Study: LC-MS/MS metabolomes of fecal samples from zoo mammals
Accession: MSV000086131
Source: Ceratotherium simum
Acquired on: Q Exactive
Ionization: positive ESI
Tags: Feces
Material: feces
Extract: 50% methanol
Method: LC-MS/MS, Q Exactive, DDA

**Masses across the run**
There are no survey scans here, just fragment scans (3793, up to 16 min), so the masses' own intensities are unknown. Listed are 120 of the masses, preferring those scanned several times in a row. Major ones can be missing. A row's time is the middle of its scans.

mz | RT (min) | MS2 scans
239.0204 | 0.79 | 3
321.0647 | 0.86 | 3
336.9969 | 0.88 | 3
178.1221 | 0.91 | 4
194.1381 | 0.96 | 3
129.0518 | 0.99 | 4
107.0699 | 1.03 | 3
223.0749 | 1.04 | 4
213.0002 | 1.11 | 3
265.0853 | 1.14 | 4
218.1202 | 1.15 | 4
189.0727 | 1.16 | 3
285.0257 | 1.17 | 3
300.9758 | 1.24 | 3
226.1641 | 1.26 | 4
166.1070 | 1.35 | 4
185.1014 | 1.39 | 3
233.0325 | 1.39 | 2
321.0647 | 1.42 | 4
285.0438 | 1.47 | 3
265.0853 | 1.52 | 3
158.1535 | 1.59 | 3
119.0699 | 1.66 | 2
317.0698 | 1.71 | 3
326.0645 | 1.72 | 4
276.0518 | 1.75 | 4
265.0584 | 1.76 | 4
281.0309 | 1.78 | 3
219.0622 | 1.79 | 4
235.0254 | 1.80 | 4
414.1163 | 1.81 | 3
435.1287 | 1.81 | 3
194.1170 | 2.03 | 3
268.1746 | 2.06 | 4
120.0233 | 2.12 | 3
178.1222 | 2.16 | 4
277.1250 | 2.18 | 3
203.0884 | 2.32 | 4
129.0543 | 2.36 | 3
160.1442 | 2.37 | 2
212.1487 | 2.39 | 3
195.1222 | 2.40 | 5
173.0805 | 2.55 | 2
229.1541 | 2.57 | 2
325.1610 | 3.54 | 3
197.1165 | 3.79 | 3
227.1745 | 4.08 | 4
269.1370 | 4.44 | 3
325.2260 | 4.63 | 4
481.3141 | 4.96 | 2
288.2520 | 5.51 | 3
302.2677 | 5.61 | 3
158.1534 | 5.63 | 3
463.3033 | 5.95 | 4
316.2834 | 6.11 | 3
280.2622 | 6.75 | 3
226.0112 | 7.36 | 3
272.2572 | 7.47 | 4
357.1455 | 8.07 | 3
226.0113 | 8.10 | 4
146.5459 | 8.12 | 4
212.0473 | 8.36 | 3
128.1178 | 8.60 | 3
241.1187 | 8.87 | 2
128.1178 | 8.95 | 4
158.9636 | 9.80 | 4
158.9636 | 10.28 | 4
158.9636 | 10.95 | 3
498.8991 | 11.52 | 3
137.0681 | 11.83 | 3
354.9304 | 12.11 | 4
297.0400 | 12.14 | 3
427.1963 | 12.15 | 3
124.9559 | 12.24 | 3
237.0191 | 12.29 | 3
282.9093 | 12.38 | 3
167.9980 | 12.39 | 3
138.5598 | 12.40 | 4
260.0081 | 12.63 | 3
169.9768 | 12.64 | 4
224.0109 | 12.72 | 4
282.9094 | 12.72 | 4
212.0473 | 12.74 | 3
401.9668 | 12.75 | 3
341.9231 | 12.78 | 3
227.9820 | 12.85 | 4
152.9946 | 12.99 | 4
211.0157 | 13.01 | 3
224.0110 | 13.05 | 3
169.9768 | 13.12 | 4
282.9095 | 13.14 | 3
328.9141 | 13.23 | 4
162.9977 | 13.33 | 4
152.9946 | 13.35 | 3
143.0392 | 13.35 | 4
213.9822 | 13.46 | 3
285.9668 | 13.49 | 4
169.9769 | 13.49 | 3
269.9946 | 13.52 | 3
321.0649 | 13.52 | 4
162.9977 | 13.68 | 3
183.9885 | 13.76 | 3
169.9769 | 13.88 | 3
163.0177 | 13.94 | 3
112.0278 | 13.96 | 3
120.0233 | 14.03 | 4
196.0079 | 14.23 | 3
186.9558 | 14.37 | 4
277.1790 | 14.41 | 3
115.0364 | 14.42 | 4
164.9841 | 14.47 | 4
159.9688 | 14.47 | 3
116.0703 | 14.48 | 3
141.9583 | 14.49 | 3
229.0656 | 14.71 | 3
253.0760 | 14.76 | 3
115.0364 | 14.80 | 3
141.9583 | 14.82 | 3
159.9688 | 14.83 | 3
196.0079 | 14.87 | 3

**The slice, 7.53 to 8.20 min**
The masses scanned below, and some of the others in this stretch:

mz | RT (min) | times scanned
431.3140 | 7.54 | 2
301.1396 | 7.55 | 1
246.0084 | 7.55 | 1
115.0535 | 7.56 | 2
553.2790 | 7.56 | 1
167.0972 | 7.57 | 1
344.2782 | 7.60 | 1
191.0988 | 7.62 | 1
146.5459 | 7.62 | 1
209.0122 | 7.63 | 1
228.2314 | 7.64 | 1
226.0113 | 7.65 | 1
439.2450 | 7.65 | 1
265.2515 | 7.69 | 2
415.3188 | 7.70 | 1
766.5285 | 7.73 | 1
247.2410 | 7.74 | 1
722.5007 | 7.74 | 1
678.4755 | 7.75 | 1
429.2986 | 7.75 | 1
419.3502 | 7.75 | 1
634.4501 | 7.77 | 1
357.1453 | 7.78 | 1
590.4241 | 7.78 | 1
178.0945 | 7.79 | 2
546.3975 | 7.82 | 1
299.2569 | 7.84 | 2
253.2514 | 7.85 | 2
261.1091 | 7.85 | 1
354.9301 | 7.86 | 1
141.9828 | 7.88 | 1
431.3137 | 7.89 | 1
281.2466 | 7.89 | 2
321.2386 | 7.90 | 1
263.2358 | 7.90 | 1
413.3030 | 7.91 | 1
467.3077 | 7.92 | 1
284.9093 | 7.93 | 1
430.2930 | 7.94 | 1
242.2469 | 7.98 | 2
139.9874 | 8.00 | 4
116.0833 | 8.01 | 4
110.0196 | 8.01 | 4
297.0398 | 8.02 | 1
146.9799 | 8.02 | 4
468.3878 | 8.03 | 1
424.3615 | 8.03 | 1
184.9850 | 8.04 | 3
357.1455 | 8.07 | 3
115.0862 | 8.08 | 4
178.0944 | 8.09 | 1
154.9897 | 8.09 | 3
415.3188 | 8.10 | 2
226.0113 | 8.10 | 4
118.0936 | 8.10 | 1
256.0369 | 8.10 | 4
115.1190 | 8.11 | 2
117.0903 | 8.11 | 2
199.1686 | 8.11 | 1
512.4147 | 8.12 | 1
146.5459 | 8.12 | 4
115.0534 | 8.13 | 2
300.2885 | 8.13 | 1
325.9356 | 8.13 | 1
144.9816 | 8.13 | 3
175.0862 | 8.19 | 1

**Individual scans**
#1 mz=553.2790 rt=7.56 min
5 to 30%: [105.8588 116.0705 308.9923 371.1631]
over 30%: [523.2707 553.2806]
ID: Neutral losses: CH2O to 523.2707. Small ions: 116.0705 C5H10NO2+. No formula scored well. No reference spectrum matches.

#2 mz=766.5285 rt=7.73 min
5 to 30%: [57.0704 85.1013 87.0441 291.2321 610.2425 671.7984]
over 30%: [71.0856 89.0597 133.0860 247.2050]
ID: Tentatively CCCCCCCCCc1ccc(OCCOCCOCCOCCOCCOCCOCCOCCOCCOCCOCCOCCO)cc1 or a related isomer (C39H72O13, [M+NH4]+). (p = 0.53).
Annotated peaks: m/z 291.2321 C19H31O2+; m/z 247.2050 C17H27O+; m/z 133.0860 C6H13O3+; m/z 89.0597 C4H9O2+; m/z 87.0441 C4H7O2+; m/z 85.1013 C6H13+; m/z 71.0856 C5H11+; m/z 57.0704 C4H9+
Structure candidates for C39H72O13 [M+NH4]+, most likely first: CCCCCCCCCc1ccc(OCCOCCOCCOCCOCCOCCOCCOCCOCCOCCOCCOCCO)cc1 34%; CCCCCCC(C)(C)c1ccc(OCCOCCOCCOCCOCCOCCOCCOCCOCCOCCOCCOCCO)cc1 10%; CCC(C)CCC(CC)c1ccc(OCCOCCOCCOCCOCCOCCOCCOCCOCCOCCOCCOCCO)cc1 6%; CCCCC(CCCC)c1ccc(OCCOCCOCCOCCOCCOCCOCCOCCOCCOCCOCCOCCO)cc1 3%; none of these 47%

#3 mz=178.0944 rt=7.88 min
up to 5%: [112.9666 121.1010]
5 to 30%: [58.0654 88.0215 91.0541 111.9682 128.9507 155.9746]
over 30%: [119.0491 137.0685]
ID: Small ions: 58.0654 C3H8N+. No formula scored well. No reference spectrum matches.

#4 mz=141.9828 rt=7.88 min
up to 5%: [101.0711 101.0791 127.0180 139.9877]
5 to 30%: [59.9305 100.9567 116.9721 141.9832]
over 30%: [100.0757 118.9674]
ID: Likely inorganic or metal-containing ion. (p = 0.80)

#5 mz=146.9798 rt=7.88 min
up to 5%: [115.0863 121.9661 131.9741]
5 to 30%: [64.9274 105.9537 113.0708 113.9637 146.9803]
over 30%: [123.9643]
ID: Likely inorganic or metal-containing ion. (p = 0.80)

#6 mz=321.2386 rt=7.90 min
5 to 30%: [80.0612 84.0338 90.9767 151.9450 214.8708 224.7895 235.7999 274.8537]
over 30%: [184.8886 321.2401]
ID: Tentative composition C18H34NaO3+. This ion alone may not settle the call.

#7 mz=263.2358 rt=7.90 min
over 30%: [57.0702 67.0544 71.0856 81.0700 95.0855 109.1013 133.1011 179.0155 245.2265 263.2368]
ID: The ion is C18H31O+. (p = 1.00). Class: Fatty Acyls.
Annotated peaks: m/z 263.2368 C18H31O+ precursor; m/z 245.2265 C18H29+ (loss of H2O); m/z 133.1011 C10H13+; m/z 109.1013 C8H13+; m/z 95.0855 C7H11+; m/z 81.0700 C6H9+; m/z 71.0856 C5H11+; m/z 67.0544 C5H7+; m/z 57.0702 C4H9+

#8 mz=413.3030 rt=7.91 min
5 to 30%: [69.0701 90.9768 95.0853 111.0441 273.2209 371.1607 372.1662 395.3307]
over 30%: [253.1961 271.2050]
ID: Likely formula C27H40O3 ([M+H]+, ion C27H41O3+). (p = 0.85).
Annotated peaks: m/z 273.2209 C19H29O+; m/z 271.2050 C19H27O+; m/z 111.0441 C6H7O2+; m/z 95.0853 C7H11+; m/z 69.0701 C5H9+

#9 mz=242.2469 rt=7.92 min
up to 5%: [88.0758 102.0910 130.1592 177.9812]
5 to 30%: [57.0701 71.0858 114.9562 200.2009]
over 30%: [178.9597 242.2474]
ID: Likely formula C15H31NO ([M+H]+, ion C15H32NO+).

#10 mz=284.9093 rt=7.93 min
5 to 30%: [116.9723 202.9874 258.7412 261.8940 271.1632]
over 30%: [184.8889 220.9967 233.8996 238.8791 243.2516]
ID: Likely inorganic or metal-containing ion. (p = 0.80)

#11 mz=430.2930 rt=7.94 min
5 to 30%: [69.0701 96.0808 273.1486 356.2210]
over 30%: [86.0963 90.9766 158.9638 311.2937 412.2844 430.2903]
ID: Neutral losses: H2O to 412.2844. Small ions: 96.0808 C6H10N+, 86.0963 C5H12N+, 69.0701 C5H9+. No formula scored well. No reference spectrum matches.

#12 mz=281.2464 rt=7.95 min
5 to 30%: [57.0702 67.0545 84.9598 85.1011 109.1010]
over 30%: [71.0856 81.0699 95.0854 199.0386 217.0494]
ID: The ion is C18H33O2+. (p = 1.00).
Annotated peaks: m/z 109.1010 C8H13+; m/z 95.0854 C7H11+; m/z 85.1011 C6H13+; m/z 81.0699 C6H9+; m/z 71.0856 C5H11+; m/z 67.0545 C5H7+; m/z 57.0702 C4H9+

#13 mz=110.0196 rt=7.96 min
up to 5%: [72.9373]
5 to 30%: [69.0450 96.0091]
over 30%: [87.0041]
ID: Likely inorganic or metal-containing ion. A better scan would help confirm this. (p = 0.90)

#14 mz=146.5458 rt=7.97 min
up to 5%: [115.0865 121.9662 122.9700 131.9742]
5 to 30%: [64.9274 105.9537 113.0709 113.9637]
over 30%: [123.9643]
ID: Likely inorganic or metal-containing ion. (p = 0.80)

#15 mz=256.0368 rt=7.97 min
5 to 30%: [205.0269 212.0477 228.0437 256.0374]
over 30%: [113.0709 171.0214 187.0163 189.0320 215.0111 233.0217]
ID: Neutral losses: CO2 to 212.0477. Small ions: 113.0709 C5H9N2O+. No formula scored well. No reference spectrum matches.

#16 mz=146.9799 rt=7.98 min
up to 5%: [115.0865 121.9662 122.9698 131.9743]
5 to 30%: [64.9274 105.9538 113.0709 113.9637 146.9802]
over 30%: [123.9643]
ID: Likely inorganic or metal-containing ion. (p = 0.80)

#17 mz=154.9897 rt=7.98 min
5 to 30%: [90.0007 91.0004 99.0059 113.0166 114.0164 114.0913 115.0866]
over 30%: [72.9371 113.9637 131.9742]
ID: Probably not a sample metabolite as such: iron adduct ion, FeC4H7N2O+. (p = 0.91)

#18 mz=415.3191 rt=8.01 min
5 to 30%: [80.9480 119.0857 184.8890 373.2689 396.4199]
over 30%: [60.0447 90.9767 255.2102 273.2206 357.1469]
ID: Likely formula C27H42O3 ([M+H]+, ion C27H43O3+). (p = 0.87).
Annotated peaks: m/z 273.2206 C19H29O+; m/z 255.2102 C19H27+; m/z 119.0857 C9H11+
Structure candidates for C27H42O3 [M+H]+, most likely first: C=C1CCC2(OC1)OC1CC3C4CCC5CC(O)CCC5(C)C4CCC3(C)C1C2C 7%; CC1COC23OC4CC5C6CCC7CC(O)CCC7(C)C6CCC5(C)C4C2(C)C3C1 4%; none of these 89%

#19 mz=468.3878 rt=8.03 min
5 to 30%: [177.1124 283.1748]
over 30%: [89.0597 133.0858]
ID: Likely formula C24H50O7 ([M+NH4]+, ion C24H54NO7+). (p = 0.88). Class: Organooxygen compounds.
Annotated peaks: m/z 283.1748 C12H27O7+
Structure candidates for C24H50O7 [M+NH4]+, most likely first: Hexaethylene glycol monododecyl ether, CCCCCCCCCCCCOCCOCCOCCOCCOCCOCCO 15%; CCCCCCCCCCC(C)OCCOCCOCCOCCOCCOCCO (in silico) 5%; CCCCCCCC(CCCC)OCCOCCOCCOCCOCCOCCO 4%; none of these 76%

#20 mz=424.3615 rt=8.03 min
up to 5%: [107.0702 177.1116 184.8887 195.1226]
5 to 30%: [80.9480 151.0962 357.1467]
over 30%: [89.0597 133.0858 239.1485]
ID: Likely Laureth-5, CCCCCCCCCCCCOCCOCCOCCOCCOCCO or a close isomer (C22H46O6, [M+NH4]+). (p = 0.76).
Annotated peaks: m/z 239.1485 C10H23O6+; m/z 151.0962 C6H15O4+
Structure candidates for C22H46O6 [M+NH4]+, most likely first: Laureth-5, CCCCCCCCCCCCOCCOCCOCCOCCOCCO 48%; CCCCCCCCCCC(C)OCCOCCOCCOCCOCCO 17%; CCCCCCCCCC(CC)OCCOCCOCCOCCOCCO 9%; CCCCCCCC(CCCC)OCCOCCOCCOCCOCCO 4%; none of these 22%

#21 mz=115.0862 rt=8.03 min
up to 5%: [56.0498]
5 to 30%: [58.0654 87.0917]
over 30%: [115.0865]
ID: Likely formula C5H10N2O ([M+H]+, ion C5H11N2O+). (p = 0.90).
Annotated peaks: m/z 115.0865 C5H11N2O+ precursor; m/z 87.0917 C4H11N2+ (loss of CO); m/z 58.0654 C3H8N+ (loss of C2H3NO); m/z 56.0498 C3H6N+ (loss of C2H5NO)
Structure candidates for C5H10N2O [M+H]+, most likely first: 1,3-Dimethyl-2-imidazolidinone, CN1CCN(C)C1=O 34%; 1-methylpiperazin-2-one, CN1CCNCC1=O 7%; none of these 59%

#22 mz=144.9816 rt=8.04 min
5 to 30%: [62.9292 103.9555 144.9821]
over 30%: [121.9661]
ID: Likely inorganic or metal-containing ion. (p = 0.80)

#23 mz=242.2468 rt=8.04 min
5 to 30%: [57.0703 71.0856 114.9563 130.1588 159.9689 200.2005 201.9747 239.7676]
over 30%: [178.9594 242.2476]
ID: Likely formula C15H31NO ([M+H]+, ion C15H32NO+).

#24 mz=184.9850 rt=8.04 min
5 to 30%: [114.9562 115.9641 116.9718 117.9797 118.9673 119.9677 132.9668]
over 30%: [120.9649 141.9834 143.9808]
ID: Likely inorganic or metal-containing ion. (p = 0.80)

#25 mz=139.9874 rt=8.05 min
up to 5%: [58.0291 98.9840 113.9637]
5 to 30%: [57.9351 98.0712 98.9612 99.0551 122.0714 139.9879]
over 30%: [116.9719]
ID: Likely inorganic or metal-containing ion. A better scan would help confirm this. (p = 0.78)

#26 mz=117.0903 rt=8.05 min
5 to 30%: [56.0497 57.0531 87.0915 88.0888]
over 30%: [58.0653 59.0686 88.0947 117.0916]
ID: Tentative composition C6H13O2+. May be an in-source fragment.

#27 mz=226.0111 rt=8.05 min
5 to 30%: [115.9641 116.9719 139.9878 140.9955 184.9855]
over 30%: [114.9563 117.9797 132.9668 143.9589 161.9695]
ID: Likely inorganic or metal-containing ion. (p = 0.80)

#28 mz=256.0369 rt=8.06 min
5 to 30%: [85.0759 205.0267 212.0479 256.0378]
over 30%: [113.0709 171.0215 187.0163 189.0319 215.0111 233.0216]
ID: Neutral losses: CO2 to 212.0479. Small ions: 113.0709 C5H9N2O+. No formula scored well. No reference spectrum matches.

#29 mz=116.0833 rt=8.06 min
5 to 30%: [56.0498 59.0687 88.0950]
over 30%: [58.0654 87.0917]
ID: Small ions: 58.0654 C3H8N+, 56.0498 C3H6N+. No formula scored well. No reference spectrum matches.

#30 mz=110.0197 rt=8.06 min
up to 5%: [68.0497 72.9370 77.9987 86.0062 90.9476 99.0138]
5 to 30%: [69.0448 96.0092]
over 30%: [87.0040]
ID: Likely inorganic or metal-containing ion. A better scan would help confirm this. (p = 0.90)

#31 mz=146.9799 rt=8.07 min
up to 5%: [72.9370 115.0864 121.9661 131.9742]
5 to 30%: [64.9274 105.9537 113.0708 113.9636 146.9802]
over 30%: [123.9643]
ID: Likely inorganic or metal-containing ion. (p = 0.80)

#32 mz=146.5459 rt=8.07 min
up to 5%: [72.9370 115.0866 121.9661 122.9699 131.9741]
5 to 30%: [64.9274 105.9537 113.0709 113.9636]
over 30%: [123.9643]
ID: Likely inorganic or metal-containing ion. (p = 0.80)

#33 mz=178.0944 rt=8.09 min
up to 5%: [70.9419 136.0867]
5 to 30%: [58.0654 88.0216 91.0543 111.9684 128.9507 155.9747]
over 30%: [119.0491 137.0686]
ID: Small ions: 58.0654 C3H8N+. No formula scored well. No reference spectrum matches.

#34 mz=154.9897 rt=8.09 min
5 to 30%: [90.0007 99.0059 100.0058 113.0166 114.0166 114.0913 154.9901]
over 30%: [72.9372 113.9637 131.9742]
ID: Probably not a sample metabolite as such: iron adduct ion, FeC4H7N2O+. (p = 0.91)

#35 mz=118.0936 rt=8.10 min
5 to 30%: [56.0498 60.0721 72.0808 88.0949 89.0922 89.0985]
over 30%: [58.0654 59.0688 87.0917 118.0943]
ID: No formula scored well. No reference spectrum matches.

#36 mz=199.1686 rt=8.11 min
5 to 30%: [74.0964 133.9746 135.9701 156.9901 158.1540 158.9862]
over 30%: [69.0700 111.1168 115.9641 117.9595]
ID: The ion is C12H23O2+. Much of the strong signal is not assigned to this ion.

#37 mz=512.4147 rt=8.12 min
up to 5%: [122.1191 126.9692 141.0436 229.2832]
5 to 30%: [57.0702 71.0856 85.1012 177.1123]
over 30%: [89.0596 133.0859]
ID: Tentatively Dodecylheptaglycol, CCCCCCCCCCCCOCCOCCOCCOCCOCCOCCOCCO or a related isomer (C26H54O8, [M+NH4]+). (p = 0.52).
Annotated peaks: m/z 177.1123 C8H17O4+; m/z 133.0859 C6H13O3+; m/z 89.0596 C4H9O2+; m/z 85.1012 C6H13+; m/z 71.0856 C5H11+; m/z 57.0702 C4H9+

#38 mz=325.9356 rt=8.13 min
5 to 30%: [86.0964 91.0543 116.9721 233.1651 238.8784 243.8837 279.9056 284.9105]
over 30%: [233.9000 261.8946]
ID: Likely inorganic or metal-containing ion. (p = 0.80)

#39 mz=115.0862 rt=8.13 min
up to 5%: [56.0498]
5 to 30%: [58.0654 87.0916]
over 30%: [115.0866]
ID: Likely formula C5H10N2O ([M+H]+, ion C5H11N2O+). (p = 0.90).
Annotated peaks: m/z 115.0866 C5H11N2O+ precursor; m/z 87.0916 C4H11N2+ (loss of CO); m/z 58.0654 C3H8N+ (loss of C2H3NO); m/z 56.0498 C3H6N+ (loss of C2H5NO)
Structure candidates for C5H10N2O [M+H]+, most likely first: 1,3-Dimethyl-2-imidazolidinone, CN1CCN(C)C1=O 34%; 1-methylpiperazin-2-one, CN1CCNCC1=O 7%; none of these 59%

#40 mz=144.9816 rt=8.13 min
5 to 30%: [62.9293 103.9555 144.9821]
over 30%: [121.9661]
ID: Likely inorganic or metal-containing ion. (p = 0.80)

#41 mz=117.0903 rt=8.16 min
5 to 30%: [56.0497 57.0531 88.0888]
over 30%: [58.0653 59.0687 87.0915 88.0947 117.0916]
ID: Small ions: 87.0915 C4H11N2+, 58.0653 C3H8N+, 56.0497 C3H6N+. No formula scored well. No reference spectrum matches.

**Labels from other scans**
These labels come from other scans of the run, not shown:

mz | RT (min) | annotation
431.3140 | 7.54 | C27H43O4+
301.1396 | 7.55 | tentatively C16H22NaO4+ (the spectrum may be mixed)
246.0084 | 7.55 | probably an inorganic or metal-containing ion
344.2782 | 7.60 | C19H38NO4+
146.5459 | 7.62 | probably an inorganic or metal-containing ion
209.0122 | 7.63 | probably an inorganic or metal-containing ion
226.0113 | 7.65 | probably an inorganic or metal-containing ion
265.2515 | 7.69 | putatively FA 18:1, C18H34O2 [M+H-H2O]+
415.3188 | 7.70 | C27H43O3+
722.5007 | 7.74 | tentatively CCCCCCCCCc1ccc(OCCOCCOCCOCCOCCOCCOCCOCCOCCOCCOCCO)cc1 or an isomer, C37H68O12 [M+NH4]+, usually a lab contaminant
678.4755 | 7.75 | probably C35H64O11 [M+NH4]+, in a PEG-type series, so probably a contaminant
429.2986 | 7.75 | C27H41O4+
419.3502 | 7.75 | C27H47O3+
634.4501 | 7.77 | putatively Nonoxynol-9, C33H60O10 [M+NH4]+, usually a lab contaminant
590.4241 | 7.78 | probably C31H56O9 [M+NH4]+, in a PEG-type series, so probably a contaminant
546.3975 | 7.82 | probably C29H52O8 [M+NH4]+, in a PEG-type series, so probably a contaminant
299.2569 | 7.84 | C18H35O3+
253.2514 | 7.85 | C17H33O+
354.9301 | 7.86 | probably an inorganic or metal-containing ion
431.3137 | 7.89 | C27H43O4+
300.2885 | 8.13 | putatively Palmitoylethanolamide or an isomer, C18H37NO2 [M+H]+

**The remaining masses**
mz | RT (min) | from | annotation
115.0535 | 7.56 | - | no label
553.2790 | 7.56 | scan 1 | no label
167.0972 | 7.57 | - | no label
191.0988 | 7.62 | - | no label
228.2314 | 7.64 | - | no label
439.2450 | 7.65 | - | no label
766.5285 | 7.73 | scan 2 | tentatively CCCCCCCCCc1ccc(OCCOCCOCCOCCOCCOCCOCCOCCOCCOCCOCCOCCO)cc1 or an isomer, C39H72O13 [M+NH4]+, usually a lab contaminant
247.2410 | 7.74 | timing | probably [M+H-2H2O]+ of the molecule that gives 265.2515 (putatively FA 18:1)
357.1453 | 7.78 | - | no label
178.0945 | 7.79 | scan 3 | no label
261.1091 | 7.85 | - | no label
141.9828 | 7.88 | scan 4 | probably an inorganic or metal-containing ion
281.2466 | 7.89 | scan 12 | C18H33O2+
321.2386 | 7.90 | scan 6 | tentatively C18H34NaO3+
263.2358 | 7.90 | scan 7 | C18H31O+
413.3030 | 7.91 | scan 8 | probably C27H40O3 [M+H]+
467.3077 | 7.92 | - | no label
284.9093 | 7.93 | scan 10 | probably an inorganic or metal-containing ion
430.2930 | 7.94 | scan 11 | no label
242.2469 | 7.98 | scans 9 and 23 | probably C15H31NO [M+H]+
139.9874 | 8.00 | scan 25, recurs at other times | probably an inorganic or metal-containing ion (perhaps background, or a peak's tail)
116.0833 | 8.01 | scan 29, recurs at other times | no label (perhaps background, or a peak's tail)
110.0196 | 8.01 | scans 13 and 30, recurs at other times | probably an inorganic or metal-containing ion (perhaps background, or a peak's tail)
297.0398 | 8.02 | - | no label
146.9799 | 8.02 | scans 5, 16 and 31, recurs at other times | probably an inorganic or metal-containing ion (perhaps background, or a peak's tail)
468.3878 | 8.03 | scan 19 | probably C24H50O7 [M+NH4]+
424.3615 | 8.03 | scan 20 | likely Laureth-5 or an isomer, C22H46O6 [M+NH4]+, usually a lab contaminant
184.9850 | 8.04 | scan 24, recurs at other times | probably an inorganic or metal-containing ion (perhaps background, or a peak's tail)
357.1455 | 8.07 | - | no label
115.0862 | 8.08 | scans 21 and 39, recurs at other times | probably C5H10N2O [M+H]+ (perhaps background, or a peak's tail)
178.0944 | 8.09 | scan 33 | no label
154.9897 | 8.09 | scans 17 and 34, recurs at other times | probably an iron adduct ion (perhaps background, or a peak's tail)
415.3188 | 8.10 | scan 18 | probably C27H42O3 [M+H]+
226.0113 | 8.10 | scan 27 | probably an inorganic or metal-containing ion
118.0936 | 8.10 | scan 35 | no label
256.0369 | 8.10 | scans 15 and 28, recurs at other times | no label (perhaps background, or a peak's tail)
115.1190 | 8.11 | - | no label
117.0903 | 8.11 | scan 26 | tentatively C6H13O2+
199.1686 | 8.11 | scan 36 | probably C12H23O2+ (the spectrum may be mixed)
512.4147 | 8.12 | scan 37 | tentatively Dodecylheptaglycol or an isomer, C26H54O8 [M+NH4]+, usually a lab contaminant
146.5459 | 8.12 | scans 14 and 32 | probably an inorganic or metal-containing ion
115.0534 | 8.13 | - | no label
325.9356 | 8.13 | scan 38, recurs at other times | probably an inorganic or metal-containing ion (perhaps background, or a peak's tail)
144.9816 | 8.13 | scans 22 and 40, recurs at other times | probably an inorganic or metal-containing ion (perhaps background, or a peak's tail)
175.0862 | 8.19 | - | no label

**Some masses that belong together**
- At 7.69 min, 2 masses probably come from one molecule, putatively FA 18:1 (C18H34O2): 265.2515 [M+H-H2O]+ and 247.2410 [M+H-2H2O]+.